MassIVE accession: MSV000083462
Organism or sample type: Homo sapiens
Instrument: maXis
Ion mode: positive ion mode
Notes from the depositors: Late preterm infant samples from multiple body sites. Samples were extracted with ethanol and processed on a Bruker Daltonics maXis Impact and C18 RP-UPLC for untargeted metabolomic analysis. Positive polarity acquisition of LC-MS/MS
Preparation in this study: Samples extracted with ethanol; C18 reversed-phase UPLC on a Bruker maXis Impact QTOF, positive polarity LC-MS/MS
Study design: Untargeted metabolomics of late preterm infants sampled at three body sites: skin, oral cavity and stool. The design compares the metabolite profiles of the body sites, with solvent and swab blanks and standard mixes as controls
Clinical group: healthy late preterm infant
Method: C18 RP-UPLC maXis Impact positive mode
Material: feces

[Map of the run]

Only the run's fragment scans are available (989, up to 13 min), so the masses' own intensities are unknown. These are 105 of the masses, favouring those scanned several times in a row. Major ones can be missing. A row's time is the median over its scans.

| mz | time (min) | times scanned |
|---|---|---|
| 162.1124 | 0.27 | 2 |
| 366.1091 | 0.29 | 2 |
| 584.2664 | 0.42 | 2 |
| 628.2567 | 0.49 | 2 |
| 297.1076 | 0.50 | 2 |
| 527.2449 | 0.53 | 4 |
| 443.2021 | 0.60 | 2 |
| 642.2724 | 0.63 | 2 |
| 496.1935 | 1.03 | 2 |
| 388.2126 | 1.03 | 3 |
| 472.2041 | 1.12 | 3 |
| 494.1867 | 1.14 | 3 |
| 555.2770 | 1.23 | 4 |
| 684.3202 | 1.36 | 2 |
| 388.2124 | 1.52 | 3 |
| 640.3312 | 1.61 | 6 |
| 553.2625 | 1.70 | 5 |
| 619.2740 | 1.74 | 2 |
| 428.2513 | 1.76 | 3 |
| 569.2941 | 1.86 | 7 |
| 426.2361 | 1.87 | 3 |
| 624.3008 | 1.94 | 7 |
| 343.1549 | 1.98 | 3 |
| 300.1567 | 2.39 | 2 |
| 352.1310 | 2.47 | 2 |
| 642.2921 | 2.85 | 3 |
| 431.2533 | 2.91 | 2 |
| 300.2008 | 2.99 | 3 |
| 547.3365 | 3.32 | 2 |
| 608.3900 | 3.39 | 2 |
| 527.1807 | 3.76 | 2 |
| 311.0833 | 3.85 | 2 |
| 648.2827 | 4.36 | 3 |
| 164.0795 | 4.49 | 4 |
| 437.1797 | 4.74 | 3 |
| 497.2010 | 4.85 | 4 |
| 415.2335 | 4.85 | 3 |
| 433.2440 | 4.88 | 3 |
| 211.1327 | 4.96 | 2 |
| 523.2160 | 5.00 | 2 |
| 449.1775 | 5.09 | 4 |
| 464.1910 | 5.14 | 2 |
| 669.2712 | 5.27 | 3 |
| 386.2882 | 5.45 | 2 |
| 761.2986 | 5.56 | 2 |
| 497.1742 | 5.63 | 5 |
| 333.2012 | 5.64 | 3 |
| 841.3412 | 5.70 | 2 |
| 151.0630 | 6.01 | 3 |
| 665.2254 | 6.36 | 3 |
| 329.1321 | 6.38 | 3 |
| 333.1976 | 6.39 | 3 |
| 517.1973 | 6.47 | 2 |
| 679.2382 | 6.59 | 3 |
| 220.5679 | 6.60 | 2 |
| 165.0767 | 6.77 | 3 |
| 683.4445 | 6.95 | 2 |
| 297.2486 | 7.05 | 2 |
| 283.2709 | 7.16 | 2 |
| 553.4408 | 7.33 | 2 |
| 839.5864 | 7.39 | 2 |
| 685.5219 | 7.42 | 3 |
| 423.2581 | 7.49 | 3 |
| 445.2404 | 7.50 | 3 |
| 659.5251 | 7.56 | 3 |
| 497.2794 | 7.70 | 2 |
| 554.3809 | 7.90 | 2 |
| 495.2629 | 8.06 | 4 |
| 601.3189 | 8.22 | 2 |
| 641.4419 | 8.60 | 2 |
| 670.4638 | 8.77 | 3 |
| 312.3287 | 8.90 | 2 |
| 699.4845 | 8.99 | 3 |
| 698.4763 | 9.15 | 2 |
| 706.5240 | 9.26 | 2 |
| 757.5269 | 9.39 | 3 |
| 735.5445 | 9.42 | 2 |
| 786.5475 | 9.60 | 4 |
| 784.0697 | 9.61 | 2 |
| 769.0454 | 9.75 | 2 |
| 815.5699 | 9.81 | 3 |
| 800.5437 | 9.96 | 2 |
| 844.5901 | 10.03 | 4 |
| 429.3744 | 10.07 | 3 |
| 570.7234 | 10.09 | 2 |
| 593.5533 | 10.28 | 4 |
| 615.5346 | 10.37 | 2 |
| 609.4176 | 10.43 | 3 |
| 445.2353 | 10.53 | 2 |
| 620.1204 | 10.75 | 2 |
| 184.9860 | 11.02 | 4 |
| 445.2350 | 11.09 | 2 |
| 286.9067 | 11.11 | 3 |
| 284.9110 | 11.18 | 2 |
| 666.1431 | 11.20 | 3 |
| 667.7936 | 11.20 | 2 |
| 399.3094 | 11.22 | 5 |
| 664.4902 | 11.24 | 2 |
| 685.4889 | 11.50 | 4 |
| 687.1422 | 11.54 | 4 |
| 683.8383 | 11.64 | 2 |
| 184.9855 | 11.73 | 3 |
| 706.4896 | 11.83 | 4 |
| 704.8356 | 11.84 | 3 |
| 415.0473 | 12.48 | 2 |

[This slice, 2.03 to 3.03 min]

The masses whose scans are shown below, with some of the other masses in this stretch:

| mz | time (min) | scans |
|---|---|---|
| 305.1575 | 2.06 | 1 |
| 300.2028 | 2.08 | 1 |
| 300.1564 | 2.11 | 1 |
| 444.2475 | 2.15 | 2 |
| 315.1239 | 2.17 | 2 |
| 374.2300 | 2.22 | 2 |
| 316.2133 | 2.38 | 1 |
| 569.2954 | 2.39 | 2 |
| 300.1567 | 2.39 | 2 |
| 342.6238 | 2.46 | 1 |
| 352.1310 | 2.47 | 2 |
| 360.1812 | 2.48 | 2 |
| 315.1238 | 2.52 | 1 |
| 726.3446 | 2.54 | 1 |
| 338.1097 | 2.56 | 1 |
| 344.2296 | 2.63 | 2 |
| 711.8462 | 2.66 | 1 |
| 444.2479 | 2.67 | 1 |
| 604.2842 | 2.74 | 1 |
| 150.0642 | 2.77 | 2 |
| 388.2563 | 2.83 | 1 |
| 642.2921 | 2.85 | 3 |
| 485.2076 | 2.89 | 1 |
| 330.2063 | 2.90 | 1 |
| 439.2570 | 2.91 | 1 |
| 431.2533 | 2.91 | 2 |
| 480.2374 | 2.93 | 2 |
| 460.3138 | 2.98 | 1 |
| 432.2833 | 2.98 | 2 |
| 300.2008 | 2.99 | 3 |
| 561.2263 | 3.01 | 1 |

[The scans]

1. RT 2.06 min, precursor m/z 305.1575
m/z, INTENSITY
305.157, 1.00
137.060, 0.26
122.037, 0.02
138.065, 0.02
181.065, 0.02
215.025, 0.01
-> Likely Hexaethylene glycol, OCCOCCOCCOCCOCCOCCO (C12H26O7, [M+Na]+). Another ion of the same compound would help confirm this. (p = 0.77).
Peak assignments: 137.060 = C8H9O2+; 305.157 = C12H26NaO7+ precursor

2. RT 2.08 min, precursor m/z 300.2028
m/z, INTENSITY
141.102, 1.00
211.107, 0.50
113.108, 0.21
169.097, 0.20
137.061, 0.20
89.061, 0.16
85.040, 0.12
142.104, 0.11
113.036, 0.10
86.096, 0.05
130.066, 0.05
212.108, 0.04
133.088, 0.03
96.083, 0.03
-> Comes out with scan 1, and the two masses fit one molecule, C12H26O7, as [M+Na]+ there and [M+NH4]+ here. The ion is then C12H30NO7+.

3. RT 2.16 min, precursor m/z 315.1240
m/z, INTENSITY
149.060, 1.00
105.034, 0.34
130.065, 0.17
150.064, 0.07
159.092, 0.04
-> Likely Diethylene glycol dibenzoate, O=C(OCCOCCOC(=O)c1ccccc1)c1ccccc1 or a close isomer (C18H18O5, [M+H]+). (p = 0.88).
Candidates for C18H18O5 [M+H]+, with the chance of each: Diethylene glycol dibenzoate, O=C(OCCOCCOC(=O)c1ccccc1)c1ccccc1: 0.48; not listed: 0.52
Peak assignments: 105.034 = C7H5O+; 149.060 = C9H9O2+ loss of C9H10O3

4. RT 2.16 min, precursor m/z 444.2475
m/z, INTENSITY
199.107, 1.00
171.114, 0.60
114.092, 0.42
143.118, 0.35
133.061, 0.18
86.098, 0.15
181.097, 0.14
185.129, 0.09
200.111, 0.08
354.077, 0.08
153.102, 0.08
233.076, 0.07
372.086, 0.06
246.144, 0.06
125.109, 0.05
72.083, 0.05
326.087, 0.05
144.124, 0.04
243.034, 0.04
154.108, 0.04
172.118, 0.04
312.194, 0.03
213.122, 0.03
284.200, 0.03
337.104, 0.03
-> Ion C19H34N5O7+, likely [M+H]+ of C19H33N5O7; structure open. This scan alone may not settle the call. (p = 0.76).
Peak assignments: 86.098 = C5H12N+; 114.092 = C6H12NO+; 125.109 = C7H13N2+; 133.061 = C4H9N2O3+; 143.118 = C7H15N2O+; 153.102 = C8H13N2O+; 171.114 = C8H15N2O2+; 181.097 = C9H13N2O2+; 185.129 = C9H17N2O2+; 199.107 = C9H15N2O3+; 233.076 = C8H13N2O6+; 243.034 = C7H7N4O6+; 246.144 = C10H20N3O4+ loss of C9H14N2O3

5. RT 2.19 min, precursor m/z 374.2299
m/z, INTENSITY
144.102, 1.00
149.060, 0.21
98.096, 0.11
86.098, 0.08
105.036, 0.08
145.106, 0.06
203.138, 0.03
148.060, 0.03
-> Tentative composition C17H32N3O6+. This scan alone may not settle the call. (p = 0.72).
Peak assignments: 86.098 = C5H12N+; 98.096 = C6H12N+; 144.102 = C7H14NO2+; 149.060 = C9H9O2+

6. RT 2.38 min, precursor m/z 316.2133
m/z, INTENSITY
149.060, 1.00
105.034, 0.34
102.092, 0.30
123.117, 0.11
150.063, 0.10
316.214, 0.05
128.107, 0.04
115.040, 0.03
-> Ion C16H30NO5+, likely [M+H]+ of C16H29NO5; structure open. This scan alone may not settle the call. (p = 0.79).
Candidates for C16H29NO5 [M+H]+, with the chance of each: COC(=O)CCC(=O)OCCN1C(C)(C)CC(O)CC1(C)C: 0.09; CC1(C)CC(OC(=O)CCCC(=O)O)CC(C)(C)N1CCO (in silico): 0.03; not listed: 0.88
Peak assignments: 102.092 = C5H12NO+; 105.034 = C7H5O+; 123.117 = C9H15+ loss of C7H15NO5; 128.107 = C7H14NO+ loss of C9H16O4; 149.060 = C9H9O2+; 316.214 = C16H30NO5+ precursor

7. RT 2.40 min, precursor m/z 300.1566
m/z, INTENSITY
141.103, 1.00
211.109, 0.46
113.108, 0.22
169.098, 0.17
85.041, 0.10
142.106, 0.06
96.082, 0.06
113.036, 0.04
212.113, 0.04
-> Ion C13H22N3O5+, likely [M+H]+ of C13H21N3O5; structure open. (p = 0.73). Class: Carboxylic acids and derivatives.
Peak assignments: 85.041 = C3H5N2O+; 96.082 = C6H10N+; 113.036 = C4H5N2O2+ loss of C9H17NO3; 113.108 = C6H13N2+ loss of C7H9NO5; 141.103 = C7H13N2O+ loss of C6H9NO4; 169.098 = C8H13N2O2+ loss of C5H9NO3; 211.109 = C10H15N2O3+ loss of C3H7NO2

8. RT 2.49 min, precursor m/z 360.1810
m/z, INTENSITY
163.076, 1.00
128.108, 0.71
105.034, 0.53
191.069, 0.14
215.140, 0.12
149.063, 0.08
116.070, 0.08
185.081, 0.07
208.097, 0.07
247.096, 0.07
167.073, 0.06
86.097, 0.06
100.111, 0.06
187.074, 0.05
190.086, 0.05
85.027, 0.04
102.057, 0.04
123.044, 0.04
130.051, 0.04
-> Tentative composition C20H26NO5+. This scan alone may not settle the call. (p = 0.67).
Peak assignments: 85.027 = C4H5O2+; 86.097 = C5H12N+; 100.111 = C6H14N+; 102.057 = C4H8NO2+; 105.034 = C7H5O+; 116.070 = C5H10NO2+; 128.108 = C7H14NO+; 163.076 = C10H11O2+ loss of C10H15NO3; 167.073 = C9H11O3+ loss of C11H15NO2; 185.081 = C9H13O4+ loss of C11H13NO; 190.086 = C11H12NO2+ loss of C9H14O3; 191.069 = C11H11O3+ loss of C9H15NO2; 208.097 = C11H14NO3+ loss of C9H12O2; 247.096 = C14H15O4+ loss of C6H11NO

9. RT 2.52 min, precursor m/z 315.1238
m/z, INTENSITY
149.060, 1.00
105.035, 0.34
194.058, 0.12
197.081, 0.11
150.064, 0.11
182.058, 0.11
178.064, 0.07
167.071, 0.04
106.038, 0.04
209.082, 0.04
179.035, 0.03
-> Likely Diethylene glycol dibenzoate, O=C(OCCOCCOC(=O)c1ccccc1)c1ccccc1 (C18H18O5, [M+H]+). (p = 0.86). Class: Benzene and substituted derivatives.
Candidates for C18H18O5 [M+H]+, with the chance of each: Diethylene glycol dibenzoate, O=C(OCCOCCOC(=O)c1ccccc1)c1ccccc1: 0.86; not listed: 0.14
Peak assignments: 105.035 = C7H5O+ benzoyl; 149.060 = C9H9O2+ (piece *CCOC(=O)c1ccccc1); 197.081 = C10H13O4+ loss of C8H6O

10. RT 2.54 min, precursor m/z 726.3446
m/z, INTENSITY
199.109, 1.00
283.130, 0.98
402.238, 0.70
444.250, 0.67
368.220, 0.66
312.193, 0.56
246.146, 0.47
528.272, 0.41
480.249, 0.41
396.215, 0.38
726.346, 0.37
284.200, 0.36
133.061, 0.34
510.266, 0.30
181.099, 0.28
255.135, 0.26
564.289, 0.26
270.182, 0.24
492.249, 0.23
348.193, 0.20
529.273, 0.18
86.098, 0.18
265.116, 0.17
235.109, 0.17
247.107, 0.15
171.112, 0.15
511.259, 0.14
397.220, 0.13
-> Tentative composition C29H52N5O16+. (p = 0.54).
Peak assignments: 86.098 = C5H12N+; 133.061 = C4H9N2O3+; 181.099 = C9H13N2O2+; 199.109 = C9H15N2O3+; 235.109 = C12H15N2O3+; 246.146 = C10H20N3O4+; 255.135 = C12H19N2O4+; 270.182 = C13H24N3O3+; 312.193 = C15H26N3O4+; 402.238 = C17H32N5O6+; 726.346 = C29H52N5O16+ precursor

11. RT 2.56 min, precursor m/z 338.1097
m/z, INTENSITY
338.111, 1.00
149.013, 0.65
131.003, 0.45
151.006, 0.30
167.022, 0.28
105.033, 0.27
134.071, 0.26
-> Tentative composition C18H18NaO5+. What was isolated is the M+1 isotope of that ion.

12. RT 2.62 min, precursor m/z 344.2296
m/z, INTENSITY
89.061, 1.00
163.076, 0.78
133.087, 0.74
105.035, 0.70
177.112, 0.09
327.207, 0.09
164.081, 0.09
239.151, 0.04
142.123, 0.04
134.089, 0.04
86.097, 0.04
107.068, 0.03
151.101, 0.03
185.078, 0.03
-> Likely heptaethylene glycol, OCCOCCOCCOCCOCCOCCOCCO (C14H30O8, [M+NH4]+). (p = 0.88). Class: Organooxygen compounds.
Candidates for C14H30O8 [M+NH4]+, with the chance of each: heptaethylene glycol, OCCOCCOCCOCCOCCOCCOCCO: 0.88; not listed: 0.12
Peak assignments: 89.061 = C4H9O2+ (piece *CCOCCO); 105.035 = C7H5O+; 133.087 = C6H13O3+ (piece *CCOCCOCCO); 163.076 = C10H11O2+; 177.112 = C8H17O4+ (piece *CCOCCOCCOCCO); 239.151 = C10H23O6+ (piece *OCCOCCOCCOCCOCCO)

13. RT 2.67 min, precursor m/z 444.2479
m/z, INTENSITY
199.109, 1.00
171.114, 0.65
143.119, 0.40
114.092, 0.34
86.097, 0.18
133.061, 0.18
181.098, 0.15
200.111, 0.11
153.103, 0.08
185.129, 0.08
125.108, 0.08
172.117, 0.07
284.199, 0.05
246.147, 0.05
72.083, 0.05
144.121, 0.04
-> Ion C19H34N5O7+, likely [M+H]+ of C19H33N5O7; structure open. This scan alone may not settle the call. (p = 0.73).
Peak assignments: 72.083 = C4H10N+; 86.097 = C5H12N+; 114.092 = C6H12NO+; 125.108 = C7H13N2+; 133.061 = C4H9N2O3+; 143.119 = C7H15N2O+; 153.103 = C8H13N2O+; 171.114 = C8H15N2O2+; 181.098 = C9H13N2O2+; 185.129 = C9H17N2O2+; 199.109 = C9H15N2O3+; 246.147 = C10H20N3O4+ loss of C9H14N2O3; 284.199 = C14H26N3O3+ loss of C5H8N2O4

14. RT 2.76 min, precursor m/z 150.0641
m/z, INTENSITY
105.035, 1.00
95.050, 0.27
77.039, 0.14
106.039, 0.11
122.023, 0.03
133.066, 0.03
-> Ion C7H8N3O+, likely [M+H]+ of C7H7N3O; structure open. Much of the strong signal is not assigned to this ion.

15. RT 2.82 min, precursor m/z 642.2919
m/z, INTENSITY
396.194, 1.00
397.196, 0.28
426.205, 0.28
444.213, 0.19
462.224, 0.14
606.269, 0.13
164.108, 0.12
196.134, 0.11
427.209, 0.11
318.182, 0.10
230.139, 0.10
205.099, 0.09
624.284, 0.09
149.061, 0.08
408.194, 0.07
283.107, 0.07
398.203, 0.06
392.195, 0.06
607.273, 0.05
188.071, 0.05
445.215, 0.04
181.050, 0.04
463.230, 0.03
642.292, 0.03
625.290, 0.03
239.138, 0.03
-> Tentative composition C29H44N3O13+. (p = 0.53).
Peak assignments: 149.061 = C9H9O2+; 164.108 = C10H14NO+; 188.071 = C11H10NO2+; 196.134 = C11H18NO2+; 205.099 = C11H13N2O2+; 230.139 = C11H20NO4+; 283.107 = C16H15N2O3+; 318.182 = C17H24N3O3+; 392.195 = C17H30NO9+; 398.203 = C16H32NO10+; 462.224 = C23H32N3O7+ loss of C6H12O6; 606.269 = C29H40N3O11+ loss of 2 H2O; 624.284 = C29H42N3O12+ loss of H2O; 642.292 = C29H44N3O13+ precursor

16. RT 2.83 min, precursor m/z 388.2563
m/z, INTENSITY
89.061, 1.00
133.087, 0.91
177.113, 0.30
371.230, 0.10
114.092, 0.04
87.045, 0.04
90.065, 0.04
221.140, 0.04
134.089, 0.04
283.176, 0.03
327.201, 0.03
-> Likely Octaethylene glycol, OCCOCCOCCOCCOCCOCCOCCOCCO (C16H34O9, [M+NH4]+). (p = 0.88). Class: Organooxygen compounds.
Candidates for C16H34O9 [M+NH4]+, with the chance of each: Octaethylene glycol, OCCOCCOCCOCCOCCOCCOCCOCCO: 0.88; not listed: 0.12
Peak assignments: 89.061 = C4H9O2+ (piece *CCOCCO); 133.087 = C6H13O3+ (piece *CCOCCOCCO); 177.113 = C8H17O4+ (piece *CCOCCOCCOCCO); 371.230 = C16H35O9+ loss of NH3

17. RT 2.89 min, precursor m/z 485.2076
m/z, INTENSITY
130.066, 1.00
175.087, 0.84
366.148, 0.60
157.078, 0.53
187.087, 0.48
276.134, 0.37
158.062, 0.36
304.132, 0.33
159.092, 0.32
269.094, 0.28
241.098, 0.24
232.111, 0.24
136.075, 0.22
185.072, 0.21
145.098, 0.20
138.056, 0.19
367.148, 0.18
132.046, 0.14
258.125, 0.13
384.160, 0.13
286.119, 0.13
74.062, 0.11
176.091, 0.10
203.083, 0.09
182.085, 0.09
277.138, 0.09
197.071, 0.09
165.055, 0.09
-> Ion C24H29N4O7+, likely [M+H]+ of C24H28N4O7; structure open. This scan alone may not settle the call. (p = 0.89).
Peak assignments: 130.066 = C9H8N+; 132.046 = C8H6NO+; 136.075 = C8H10NO+; 138.056 = C7H8NO2+; 145.098 = C6H13N2O2+; 157.078 = C10H9N2+; 158.062 = C10H8NO+; 159.092 = C10H11N2+; 165.055 = C9H9O3+; 175.087 = C10H11N2O+; 185.072 = C11H9N2O+; 187.087 = C11H11N2O+; 197.071 = C12H9N2O+; 203.083 = C11H11N2O2+; 241.098 = C14H13N2O2+; 269.094 = C15H13N2O3+; 276.134 = C14H18N3O3+; 286.119 = C15H16N3O3+ loss of C9H13NO4; 366.148 = C20H20N3O4+ loss of C4H9NO3

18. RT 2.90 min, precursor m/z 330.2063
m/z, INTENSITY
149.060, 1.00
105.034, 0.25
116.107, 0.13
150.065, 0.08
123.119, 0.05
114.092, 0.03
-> Tentative composition C20H28NO3+. This spectrum alone may not be enough to confirm it. (p = 0.65).
Candidates for C20H27NO3 [M+H]+, with the chance of each: Piperamide-C9:1, O=C(CCCCCCC=Cc1ccc2c(c1)OCO2)N1CCCC1: 0.33; not listed: 0.67
Peak assignments: 105.034 = C7H5O+; 116.107 = C6H14NO+; 123.119 = C9H15+; 149.060 = C9H9O2+ loss of C11H19NO

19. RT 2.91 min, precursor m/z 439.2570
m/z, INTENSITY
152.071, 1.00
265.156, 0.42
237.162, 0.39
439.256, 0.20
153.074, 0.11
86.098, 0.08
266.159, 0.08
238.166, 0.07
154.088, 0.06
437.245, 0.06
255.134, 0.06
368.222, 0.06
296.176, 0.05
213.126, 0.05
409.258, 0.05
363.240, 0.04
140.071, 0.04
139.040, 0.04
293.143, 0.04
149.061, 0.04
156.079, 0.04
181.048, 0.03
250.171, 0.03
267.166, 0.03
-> Tentative composition C21H35N4O6+. Another ion of the same compound would help confirm this. (p = 0.76).
Peak assignments: 86.098 = C5H12N+; 152.071 = C8H10NO2+; 154.088 = C8H12NO2+; 255.134 = C12H19N2O4+ loss of C9H16N2O2; 265.156 = C14H21N2O3+ loss of C7H14N2O3; 296.176 = C18H22N3O+; 363.240 = C19H31N4O3+ loss of C2H4O3; 439.256 = C21H35N4O6+ precursor

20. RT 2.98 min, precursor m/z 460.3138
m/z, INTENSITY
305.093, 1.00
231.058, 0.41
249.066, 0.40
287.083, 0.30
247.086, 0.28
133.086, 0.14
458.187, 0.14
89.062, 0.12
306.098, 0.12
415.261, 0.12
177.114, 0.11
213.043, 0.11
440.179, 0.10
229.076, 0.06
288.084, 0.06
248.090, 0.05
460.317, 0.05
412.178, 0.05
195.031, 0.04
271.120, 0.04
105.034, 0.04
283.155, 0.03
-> Tentative composition C20H46NO10+. This scan alone may not settle the call. Much of the strong signal is not assigned to this ion.

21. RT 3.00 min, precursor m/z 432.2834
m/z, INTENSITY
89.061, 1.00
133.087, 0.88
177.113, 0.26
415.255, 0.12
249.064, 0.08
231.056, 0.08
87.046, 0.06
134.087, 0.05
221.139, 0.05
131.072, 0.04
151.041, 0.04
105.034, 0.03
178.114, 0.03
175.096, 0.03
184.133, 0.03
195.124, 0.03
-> Likely Nonaethylene glycol, OCCOCCOCCOCCOCCOCCOCCOCCOCCO (C18H38O10, [M+NH4]+). (p = 0.86). Class: Organooxygen compounds.
Candidates for C18H38O10 [M+NH4]+, with the chance of each: Nonaethylene glycol, OCCOCCOCCOCCOCCOCCOCCOCCOCCO: 0.86; not listed: 0.14
Peak assignments: 89.061 = C4H9O2+ (piece *CCOCCO); 131.072 = C6H11O3+; 133.087 = C6H13O3+ (piece *CCOCCOCCO); 177.113 = C8H17O4+ (piece *CCOCCOCCOCCO); 221.139 = C10H21O5+ (piece *CCOCCOCCOCCOCCO); 415.255 = C18H39O10+ loss of NH3

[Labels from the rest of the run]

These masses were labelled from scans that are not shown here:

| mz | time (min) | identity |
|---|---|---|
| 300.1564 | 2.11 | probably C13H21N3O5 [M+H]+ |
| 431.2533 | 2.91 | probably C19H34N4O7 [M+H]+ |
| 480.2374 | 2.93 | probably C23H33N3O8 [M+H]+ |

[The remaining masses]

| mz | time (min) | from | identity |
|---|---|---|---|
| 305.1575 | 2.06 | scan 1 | likely Hexaethylene glycol, C12H26O7 [M+Na]+, usually a lab contaminant |
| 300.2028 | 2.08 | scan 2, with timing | probably [M+NH4]+ of the molecule that gives 305.1575 (likely Hexaethylene glycol), usually a lab contaminant |
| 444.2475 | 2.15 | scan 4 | probably C19H33N5O7 [M+H]+ |
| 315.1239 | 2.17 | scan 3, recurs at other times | likely Diethylene glycol dibenzoate or an isomer, C18H18O5 [M+H]+, usually a lab contaminant (perhaps background, or a peak's tail) |
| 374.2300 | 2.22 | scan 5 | tentatively C17H32N3O6+ |
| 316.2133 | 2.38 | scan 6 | probably C16H29NO5 [M+H]+ |
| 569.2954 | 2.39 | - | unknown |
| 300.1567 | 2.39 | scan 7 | probably C13H21N3O5 [M+H]+ |
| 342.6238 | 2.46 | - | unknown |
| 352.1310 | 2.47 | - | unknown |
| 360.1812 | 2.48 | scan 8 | tentatively C20H26NO5+ |
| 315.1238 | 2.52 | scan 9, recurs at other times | likely Diethylene glycol dibenzoate, C18H18O5 [M+H]+, usually a lab contaminant (perhaps background, or a peak's tail) |
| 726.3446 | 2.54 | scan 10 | tentatively C29H52N5O16+ |
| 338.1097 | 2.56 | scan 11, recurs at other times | perhaps an isotope peak of C18H18NaO5+ (perhaps background, or a peak's tail) |
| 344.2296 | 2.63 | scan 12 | likely heptaethylene glycol, C14H30O8 [M+NH4]+, usually a lab contaminant |
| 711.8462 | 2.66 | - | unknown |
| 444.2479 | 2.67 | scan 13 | probably C19H33N5O7 [M+H]+ |
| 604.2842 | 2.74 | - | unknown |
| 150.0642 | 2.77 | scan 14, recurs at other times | probably C7H7N3O [M+H]+ (the spectrum may be mixed) (perhaps background, or a peak's tail) |
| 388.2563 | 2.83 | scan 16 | likely Octaethylene glycol, C16H34O9 [M+NH4]+, usually a lab contaminant |
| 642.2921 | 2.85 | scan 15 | tentatively C29H44N3O13+ |
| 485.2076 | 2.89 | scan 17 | probably C24H28N4O7 [M+H]+ |
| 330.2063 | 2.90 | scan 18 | tentatively C20H28NO3+ |
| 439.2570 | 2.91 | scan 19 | tentatively C21H35N4O6+ |
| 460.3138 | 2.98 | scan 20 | tentatively C20H46NO10+ (the spectrum may be mixed) |
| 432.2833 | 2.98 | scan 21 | likely Nonaethylene glycol, C18H38O10 [M+NH4]+, usually a lab contaminant |
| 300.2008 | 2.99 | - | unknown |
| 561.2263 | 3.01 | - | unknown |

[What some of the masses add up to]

- At 2.06 min, 2 masses probably come from one molecule, likely Hexaethylene glycol (C12H26O7), usually a lab contaminant: 305.1575 [M+Na]+ and 300.2028 [M+NH4]+.